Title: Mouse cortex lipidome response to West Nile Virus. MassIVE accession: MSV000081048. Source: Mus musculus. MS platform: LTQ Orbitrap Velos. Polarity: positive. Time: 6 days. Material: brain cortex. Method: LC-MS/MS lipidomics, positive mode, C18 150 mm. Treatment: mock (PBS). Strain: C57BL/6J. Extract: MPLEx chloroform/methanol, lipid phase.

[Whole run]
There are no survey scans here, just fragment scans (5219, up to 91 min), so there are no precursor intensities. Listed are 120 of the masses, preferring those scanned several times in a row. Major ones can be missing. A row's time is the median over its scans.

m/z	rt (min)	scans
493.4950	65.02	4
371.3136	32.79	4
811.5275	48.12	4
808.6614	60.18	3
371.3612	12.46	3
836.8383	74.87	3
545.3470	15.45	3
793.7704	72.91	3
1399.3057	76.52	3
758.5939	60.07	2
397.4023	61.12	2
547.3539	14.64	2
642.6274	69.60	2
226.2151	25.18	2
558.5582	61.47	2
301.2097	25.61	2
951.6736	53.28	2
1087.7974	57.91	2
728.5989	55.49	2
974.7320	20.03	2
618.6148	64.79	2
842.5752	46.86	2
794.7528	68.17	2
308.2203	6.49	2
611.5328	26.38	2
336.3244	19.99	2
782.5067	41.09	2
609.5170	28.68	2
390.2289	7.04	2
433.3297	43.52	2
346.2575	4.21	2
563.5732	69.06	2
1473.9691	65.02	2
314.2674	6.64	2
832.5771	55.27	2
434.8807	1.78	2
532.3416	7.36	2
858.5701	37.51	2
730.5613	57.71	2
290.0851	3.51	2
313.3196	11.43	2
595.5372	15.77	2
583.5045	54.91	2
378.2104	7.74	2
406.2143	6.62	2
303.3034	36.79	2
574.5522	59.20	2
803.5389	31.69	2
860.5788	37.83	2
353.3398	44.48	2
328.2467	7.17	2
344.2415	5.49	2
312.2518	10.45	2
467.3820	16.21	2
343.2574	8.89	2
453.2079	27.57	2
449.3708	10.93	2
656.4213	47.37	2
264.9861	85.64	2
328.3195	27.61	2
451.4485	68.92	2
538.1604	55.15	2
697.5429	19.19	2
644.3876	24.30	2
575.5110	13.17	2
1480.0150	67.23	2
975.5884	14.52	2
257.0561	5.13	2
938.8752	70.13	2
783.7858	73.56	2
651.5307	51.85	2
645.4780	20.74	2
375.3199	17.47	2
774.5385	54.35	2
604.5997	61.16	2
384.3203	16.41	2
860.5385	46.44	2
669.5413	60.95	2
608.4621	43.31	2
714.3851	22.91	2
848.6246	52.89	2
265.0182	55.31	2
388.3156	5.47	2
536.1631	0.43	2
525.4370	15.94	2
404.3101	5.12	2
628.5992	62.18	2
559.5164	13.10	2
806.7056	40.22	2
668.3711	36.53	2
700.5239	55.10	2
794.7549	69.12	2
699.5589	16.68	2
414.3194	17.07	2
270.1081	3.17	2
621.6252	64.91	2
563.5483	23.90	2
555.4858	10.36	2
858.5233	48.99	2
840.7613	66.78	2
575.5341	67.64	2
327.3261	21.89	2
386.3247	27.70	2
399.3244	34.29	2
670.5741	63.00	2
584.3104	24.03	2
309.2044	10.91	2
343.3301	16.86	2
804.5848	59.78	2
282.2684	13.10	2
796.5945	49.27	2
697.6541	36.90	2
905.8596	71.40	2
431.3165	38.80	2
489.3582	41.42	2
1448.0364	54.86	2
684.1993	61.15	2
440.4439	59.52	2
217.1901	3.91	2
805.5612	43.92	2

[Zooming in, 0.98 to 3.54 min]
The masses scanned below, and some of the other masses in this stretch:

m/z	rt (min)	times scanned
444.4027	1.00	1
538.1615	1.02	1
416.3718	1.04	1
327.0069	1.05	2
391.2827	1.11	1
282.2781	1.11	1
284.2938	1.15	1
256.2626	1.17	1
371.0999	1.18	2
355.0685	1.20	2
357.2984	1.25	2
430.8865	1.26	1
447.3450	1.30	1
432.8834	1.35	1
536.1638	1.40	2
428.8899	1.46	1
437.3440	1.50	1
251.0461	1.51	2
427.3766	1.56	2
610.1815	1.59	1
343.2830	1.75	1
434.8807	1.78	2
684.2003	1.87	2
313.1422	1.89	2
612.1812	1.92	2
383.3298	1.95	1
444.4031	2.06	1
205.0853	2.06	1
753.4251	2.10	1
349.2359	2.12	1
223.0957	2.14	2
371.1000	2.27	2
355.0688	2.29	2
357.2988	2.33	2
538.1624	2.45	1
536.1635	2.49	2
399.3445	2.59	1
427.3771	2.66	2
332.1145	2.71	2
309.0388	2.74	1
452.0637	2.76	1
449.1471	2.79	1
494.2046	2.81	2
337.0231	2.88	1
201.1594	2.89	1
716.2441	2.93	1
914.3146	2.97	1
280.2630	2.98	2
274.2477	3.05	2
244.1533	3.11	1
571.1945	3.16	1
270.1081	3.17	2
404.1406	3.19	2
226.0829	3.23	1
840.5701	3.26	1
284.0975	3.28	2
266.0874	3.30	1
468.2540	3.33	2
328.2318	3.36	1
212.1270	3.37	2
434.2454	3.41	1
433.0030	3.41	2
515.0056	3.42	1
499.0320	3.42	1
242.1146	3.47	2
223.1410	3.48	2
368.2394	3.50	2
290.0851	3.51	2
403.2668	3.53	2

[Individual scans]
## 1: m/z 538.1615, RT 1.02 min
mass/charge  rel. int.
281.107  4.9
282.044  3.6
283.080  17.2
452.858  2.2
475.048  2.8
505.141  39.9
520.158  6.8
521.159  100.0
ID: Formula candidates: C27H28N3O7S+ 0.14.

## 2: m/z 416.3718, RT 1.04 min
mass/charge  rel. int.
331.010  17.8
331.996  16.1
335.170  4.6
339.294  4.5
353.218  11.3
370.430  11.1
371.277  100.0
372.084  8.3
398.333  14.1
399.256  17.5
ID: Ion formula probably C24H50NO4+. Much of the strong signal is not assigned to this ion.

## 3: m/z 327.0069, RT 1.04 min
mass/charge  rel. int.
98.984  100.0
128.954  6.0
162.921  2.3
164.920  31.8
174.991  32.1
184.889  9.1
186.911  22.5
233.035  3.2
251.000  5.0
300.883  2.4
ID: Ion formula probably C9H19Cl3O4P+. Confidence 0.57. Likely class: Organic phosphoric acids and derivatives.
Chance of each structure for C9H18Cl3O4P [M+H]+:
20% Tris(1-chloro-2-propyl)phosphate, CC(CCl)OP(=O)(OC(C)CCl)OC(C)CCl
80% not listed

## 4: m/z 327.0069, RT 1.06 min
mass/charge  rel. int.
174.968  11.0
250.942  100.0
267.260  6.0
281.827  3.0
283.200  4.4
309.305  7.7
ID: Ion formula probably C9H19Cl3O4P+. This scan alone may not settle the call. Much of the strong signal is not assigned to this ion.

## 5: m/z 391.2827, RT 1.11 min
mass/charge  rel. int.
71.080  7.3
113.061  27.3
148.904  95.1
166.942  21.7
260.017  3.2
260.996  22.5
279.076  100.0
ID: Ion formula probably C24H39O4+. This scan alone may not settle the call. Much of the strong signal is not assigned to this ion.

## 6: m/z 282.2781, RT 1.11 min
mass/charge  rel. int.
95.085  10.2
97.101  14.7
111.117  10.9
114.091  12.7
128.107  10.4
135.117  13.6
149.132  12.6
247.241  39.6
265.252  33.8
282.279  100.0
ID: A weak lead: FA 18:1 amide, C18H35NO, [M+H]+. Confidence 0.53.
Fragment ions:
282.279: C18H36NO+ precursor
265.252: C18H33O+ (loss of NH3)
247.241: C18H31+ (loss of H2O + NH3)
149.132: C11H17+
135.117: C10H15+
128.107: C7H14NO+
114.091: C6H12NO+
111.117: C8H15+
97.101: C7H13+
95.085: C7H11+

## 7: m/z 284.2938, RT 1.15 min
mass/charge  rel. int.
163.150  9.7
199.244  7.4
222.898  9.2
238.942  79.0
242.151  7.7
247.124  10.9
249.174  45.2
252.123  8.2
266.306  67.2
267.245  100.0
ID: Ion formula probably C18H38NO+.

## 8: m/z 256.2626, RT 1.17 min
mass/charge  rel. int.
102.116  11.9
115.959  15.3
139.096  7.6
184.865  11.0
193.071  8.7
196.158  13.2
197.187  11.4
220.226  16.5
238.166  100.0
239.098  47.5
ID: Ion formula probably C16H34NO+. This scan alone may not settle the call.

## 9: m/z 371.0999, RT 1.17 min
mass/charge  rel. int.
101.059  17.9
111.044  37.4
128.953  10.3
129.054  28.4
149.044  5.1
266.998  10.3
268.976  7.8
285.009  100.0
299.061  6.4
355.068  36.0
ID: Reads as siloxane background ion. This scan alone may not settle the call. Confidence 0.93.

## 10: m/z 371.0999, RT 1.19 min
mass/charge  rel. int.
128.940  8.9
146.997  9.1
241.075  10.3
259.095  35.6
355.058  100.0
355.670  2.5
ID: Reads as siloxane background ion. This scan alone may not settle the call. Confidence 0.93.

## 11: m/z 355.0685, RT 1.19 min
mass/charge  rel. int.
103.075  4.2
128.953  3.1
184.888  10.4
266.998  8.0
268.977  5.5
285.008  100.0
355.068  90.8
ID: Reads as siloxane background ion. Confidence 0.95.

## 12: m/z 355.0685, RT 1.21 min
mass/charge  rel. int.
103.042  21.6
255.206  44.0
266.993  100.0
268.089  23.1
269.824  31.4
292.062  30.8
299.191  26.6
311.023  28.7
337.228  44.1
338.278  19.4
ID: Reads as siloxane background ion. This scan alone may not settle the call. Confidence 0.93.

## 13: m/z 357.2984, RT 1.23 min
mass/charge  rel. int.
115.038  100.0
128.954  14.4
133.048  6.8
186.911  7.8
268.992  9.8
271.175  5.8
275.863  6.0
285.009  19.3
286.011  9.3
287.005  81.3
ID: Ion formula probably C21H41O4+. This scan alone may not settle the call.

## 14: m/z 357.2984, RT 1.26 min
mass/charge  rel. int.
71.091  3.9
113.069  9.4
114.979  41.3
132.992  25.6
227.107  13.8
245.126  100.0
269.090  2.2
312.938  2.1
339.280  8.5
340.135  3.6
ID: The ion is C21H41O4+. This scan alone may not settle the call. Much of the strong signal is not assigned to this ion.

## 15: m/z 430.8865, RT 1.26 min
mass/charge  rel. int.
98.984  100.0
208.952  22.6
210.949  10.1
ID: Reads as inorganic or metal-containing ion. Confidence 0.80.

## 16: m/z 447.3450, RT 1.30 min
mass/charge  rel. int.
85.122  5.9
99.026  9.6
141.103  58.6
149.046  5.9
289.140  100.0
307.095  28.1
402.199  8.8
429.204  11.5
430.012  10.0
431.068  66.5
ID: Ion formula probably C28H47O4+. This scan alone may not settle the call. Much of the strong signal is not assigned to this ion.

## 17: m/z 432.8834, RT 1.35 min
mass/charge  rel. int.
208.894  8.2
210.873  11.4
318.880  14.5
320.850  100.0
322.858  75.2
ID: Reads as inorganic or metal-containing ion. Confidence 0.80.

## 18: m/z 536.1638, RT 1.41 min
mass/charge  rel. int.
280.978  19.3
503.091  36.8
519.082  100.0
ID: Reads as siloxane background ion. This scan alone may not settle the call. Confidence 0.93.

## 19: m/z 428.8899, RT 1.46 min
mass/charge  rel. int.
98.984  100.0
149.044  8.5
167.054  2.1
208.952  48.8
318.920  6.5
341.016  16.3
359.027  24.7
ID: [M+H]+ of C9H15Cl6O4P; probably Tris(1,3-dichloro-2-propyl) phosphate, O=P(OC(CCl)CCl)(OC(CCl)CCl)OC(CCl)CCl or a near isomer. Confidence 0.77. Likely class: Organic phosphoric acids and derivatives.
Chance of each structure for C9H15Cl6O4P [M+H]+:
40% Tris(1,3-dichloro-2-propyl) phosphate, O=P(OC(CCl)CCl)(OC(CCl)CCl)OC(CCl)CCl
60% not listed
Fragment ions:
208.952: C3H8Cl2O4P+

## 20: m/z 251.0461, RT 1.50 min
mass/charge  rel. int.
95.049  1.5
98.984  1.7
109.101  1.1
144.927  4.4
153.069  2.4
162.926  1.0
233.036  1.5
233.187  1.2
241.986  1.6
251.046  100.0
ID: Reads as inorganic or metal-containing ion. This scan alone may not settle the call. Confidence 0.78.

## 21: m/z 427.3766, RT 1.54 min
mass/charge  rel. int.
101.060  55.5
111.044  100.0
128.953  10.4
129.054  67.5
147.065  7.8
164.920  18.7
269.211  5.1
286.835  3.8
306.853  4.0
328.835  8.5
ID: C26H51O4+; most likely C26H50O4 as [M+H]+. No structure assigned. Confidence 0.98.
Chance of each structure for C26H50O4 [M+H]+:
21% bis(8-methylnonyl) hexanedioate, CC(C)CCCCCCCOC(=O)CCCCC(=O)OCCCCCCCC(C)C
8% didecyl hexanedioate, CCCCCCCCCCOC(=O)CCCCC(=O)OCCCCCCCCCC
3% bis(5-methyl-2-propan-2-ylhexyl) hexanedioate, CC(C)CCC(COC(=O)CCCCC(=O)OCC(CCC(C)C)C(C)C)C(C)C
68% not listed
Fragment ions:
269.211: C16H29O3+
147.065: C6H11O4+
129.054: C6H9O3+
111.044: C6H7O2+
101.060: C5H9O2+

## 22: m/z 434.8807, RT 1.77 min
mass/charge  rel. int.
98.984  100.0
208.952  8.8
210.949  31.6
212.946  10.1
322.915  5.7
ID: Reads as inorganic or metal-containing ion. Confidence 0.80.

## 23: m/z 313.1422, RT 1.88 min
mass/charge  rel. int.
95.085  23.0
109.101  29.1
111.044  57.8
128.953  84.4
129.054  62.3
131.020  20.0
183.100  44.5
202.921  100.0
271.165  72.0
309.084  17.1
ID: Ion formula probably C19H21O4+. This scan alone may not settle the call.

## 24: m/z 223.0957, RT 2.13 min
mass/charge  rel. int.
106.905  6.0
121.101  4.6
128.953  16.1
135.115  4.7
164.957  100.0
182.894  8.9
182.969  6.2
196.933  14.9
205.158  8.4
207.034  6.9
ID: Ion formula probably C12H15O4+. Another ion of the same compound would help confirm this. Much of the strong signal is not assigned to this ion.

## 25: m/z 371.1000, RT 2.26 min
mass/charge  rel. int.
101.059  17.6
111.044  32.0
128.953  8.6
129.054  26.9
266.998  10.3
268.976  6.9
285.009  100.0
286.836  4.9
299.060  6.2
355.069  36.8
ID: Reads as siloxane background ion. This scan alone may not settle the call. Confidence 0.93.

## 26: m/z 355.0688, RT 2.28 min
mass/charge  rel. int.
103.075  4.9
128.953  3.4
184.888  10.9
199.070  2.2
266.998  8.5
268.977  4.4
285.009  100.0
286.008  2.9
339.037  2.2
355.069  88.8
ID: Reads as siloxane background ion. Confidence 0.95.

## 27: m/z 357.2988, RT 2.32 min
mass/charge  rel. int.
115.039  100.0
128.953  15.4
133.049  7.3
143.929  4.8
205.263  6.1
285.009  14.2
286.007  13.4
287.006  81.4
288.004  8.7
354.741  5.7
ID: C21H41O4+; most likely C21H40O4 as [M+H]+. No structure assigned.

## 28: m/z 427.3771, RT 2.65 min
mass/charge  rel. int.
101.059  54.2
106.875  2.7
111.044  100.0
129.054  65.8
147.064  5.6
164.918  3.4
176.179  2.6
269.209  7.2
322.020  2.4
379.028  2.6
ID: C26H51O4+; most likely C26H50O4 as [M+H]+. No structure assigned. Confidence 0.99. Likely class: Fatty Acyls.
Chance of each structure for C26H50O4 [M+H]+:
21% bis(8-methylnonyl) hexanedioate, CC(C)CCCCCCCOC(=O)CCCCC(=O)OCCCCCCCC(C)C
8% didecyl hexanedioate, CCCCCCCCCCOC(=O)CCCCC(=O)OCCCCCCCCCC
3% bis(5-methyl-2-propan-2-ylhexyl) hexanedioate, CC(C)CCC(COC(=O)CCCCC(=O)OCC(CCC(C)C)C(C)C)C(C)C
68% not listed
Fragment ions:
147.064: C6H11O4+
129.054: C6H9O3+
111.044: C6H7O2+
101.059: C5H9O2+

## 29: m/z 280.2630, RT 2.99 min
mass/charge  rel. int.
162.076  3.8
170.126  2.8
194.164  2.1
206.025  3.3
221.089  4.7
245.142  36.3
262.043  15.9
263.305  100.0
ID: Ion formula probably C18H34NO+. This scan alone may not settle the call. Much of the strong signal is not assigned to this ion.

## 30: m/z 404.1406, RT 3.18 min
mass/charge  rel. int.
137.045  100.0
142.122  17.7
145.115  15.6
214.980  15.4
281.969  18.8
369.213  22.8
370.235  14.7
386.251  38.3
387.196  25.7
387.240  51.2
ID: By mass alone: 142.122 C8H16NO+, 137.045 C5H5N4O+.

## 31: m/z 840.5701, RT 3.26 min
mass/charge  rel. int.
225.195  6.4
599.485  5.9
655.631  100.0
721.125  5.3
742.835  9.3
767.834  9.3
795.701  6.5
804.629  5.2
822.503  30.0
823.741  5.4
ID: Ion formula probably C46H83NO10P+.

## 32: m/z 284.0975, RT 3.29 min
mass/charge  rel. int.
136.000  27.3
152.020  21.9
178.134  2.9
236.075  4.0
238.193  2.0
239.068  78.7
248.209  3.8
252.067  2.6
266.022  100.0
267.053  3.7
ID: The ion is C10H14N5O5+. This scan alone may not settle the call.

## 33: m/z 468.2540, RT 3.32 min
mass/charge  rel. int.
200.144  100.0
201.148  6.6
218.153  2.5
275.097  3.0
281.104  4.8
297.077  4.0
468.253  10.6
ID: Formula candidates: C28H38NO3S+ 0.25.

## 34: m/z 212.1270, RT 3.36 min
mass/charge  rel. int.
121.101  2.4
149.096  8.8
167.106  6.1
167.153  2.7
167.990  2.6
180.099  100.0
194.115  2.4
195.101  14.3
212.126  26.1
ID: Ion formula probably C11H18NO3+. Much of the strong signal is not assigned to this ion.

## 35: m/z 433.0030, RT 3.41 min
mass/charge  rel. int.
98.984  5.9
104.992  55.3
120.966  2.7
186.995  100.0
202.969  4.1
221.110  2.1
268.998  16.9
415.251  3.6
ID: Reads as salt cluster ion (C10H15O10Na6+). Confidence 0.87.

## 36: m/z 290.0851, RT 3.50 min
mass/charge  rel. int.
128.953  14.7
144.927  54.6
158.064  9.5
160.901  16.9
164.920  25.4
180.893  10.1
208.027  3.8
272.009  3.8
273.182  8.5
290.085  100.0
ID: Reads as inorganic or metal-containing ion. Confidence 0.80.

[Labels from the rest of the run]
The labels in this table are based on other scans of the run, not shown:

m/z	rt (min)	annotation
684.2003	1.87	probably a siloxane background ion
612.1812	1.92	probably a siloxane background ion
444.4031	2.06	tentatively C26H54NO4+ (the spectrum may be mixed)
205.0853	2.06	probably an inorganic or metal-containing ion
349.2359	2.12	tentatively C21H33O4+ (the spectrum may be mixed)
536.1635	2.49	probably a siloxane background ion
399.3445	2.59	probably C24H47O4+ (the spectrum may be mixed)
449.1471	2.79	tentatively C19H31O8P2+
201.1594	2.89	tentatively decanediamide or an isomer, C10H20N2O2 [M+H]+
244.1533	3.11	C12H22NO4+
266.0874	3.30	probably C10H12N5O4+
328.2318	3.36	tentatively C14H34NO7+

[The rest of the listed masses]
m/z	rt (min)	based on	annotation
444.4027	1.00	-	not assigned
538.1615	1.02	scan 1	not assigned
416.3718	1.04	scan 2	tentatively C24H50NO4+ (the spectrum may be mixed)
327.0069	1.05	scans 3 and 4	tentatively C9H19Cl3O4P+
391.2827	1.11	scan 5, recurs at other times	tentatively C24H39O4+ (the spectrum may be mixed) (perhaps background, or a peak's tail)
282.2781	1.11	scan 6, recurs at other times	tentatively FA 18:1 amide, C18H35NO [M+H]+, usually a lab contaminant (perhaps background, or a peak's tail)
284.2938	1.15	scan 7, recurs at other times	tentatively C18H38NO+ (perhaps background, or a peak's tail)
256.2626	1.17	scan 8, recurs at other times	tentatively C16H34NO+ (perhaps background, or a peak's tail)
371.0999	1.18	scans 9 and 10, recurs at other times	probably a siloxane background ion (perhaps background, or a peak's tail)
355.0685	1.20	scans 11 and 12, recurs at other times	probably a siloxane background ion (perhaps background, or a peak's tail)
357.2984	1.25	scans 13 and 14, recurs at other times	tentatively C21H41O4+ (perhaps background, or a peak's tail)
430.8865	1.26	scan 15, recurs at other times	probably an inorganic or metal-containing ion (perhaps background, or a peak's tail)
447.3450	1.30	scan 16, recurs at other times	tentatively C28H47O4+ (the spectrum may be mixed) (perhaps background, or a peak's tail)
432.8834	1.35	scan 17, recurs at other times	probably an inorganic or metal-containing ion (perhaps background, or a peak's tail)
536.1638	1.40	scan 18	probably a siloxane background ion
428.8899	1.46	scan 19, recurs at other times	likely Tris(1,3-dichloro-2-propyl) phosphate or an isomer, C9H15Cl6O4P [M+H]+, usually a lab contaminant (perhaps background, or a peak's tail)
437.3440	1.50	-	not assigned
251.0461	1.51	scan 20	probably an inorganic or metal-containing ion
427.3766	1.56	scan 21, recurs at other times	probably C26H50O4 [M+H]+ (perhaps background, or a peak's tail)
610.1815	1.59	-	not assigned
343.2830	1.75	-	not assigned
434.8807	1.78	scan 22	probably an inorganic or metal-containing ion
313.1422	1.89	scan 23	tentatively C19H21O4+
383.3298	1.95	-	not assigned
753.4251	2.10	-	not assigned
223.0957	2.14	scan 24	tentatively C12H15O4+ (the spectrum may be mixed)
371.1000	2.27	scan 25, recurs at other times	probably a siloxane background ion (perhaps background, or a peak's tail)
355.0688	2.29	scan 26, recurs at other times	probably a siloxane background ion (perhaps background, or a peak's tail)
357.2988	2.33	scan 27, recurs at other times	probably C21H40O4 [M+H]+ (perhaps background, or a peak's tail)
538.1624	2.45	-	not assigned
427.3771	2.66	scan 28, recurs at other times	probably C26H50O4 [M+H]+ (perhaps background, or a peak's tail)
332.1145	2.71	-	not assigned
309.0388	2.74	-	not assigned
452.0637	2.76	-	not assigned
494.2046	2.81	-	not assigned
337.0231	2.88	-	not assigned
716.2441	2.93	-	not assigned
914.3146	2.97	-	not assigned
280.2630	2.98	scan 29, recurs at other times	tentatively C18H34NO+ (the spectrum may be mixed) (perhaps background, or a peak's tail)
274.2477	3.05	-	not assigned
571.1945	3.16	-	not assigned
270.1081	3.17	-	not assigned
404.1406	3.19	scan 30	not assigned
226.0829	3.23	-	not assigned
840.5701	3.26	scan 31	tentatively C46H83NO10P+
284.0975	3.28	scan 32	probably C10H14N5O5+
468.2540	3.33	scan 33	not assigned
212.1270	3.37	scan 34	tentatively C11H18NO3+ (the spectrum may be mixed)
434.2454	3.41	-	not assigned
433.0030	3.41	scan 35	probably a salt cluster ion
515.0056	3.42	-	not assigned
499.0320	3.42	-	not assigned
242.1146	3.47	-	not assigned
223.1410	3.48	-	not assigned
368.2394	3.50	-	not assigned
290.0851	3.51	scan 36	probably an inorganic or metal-containing ion
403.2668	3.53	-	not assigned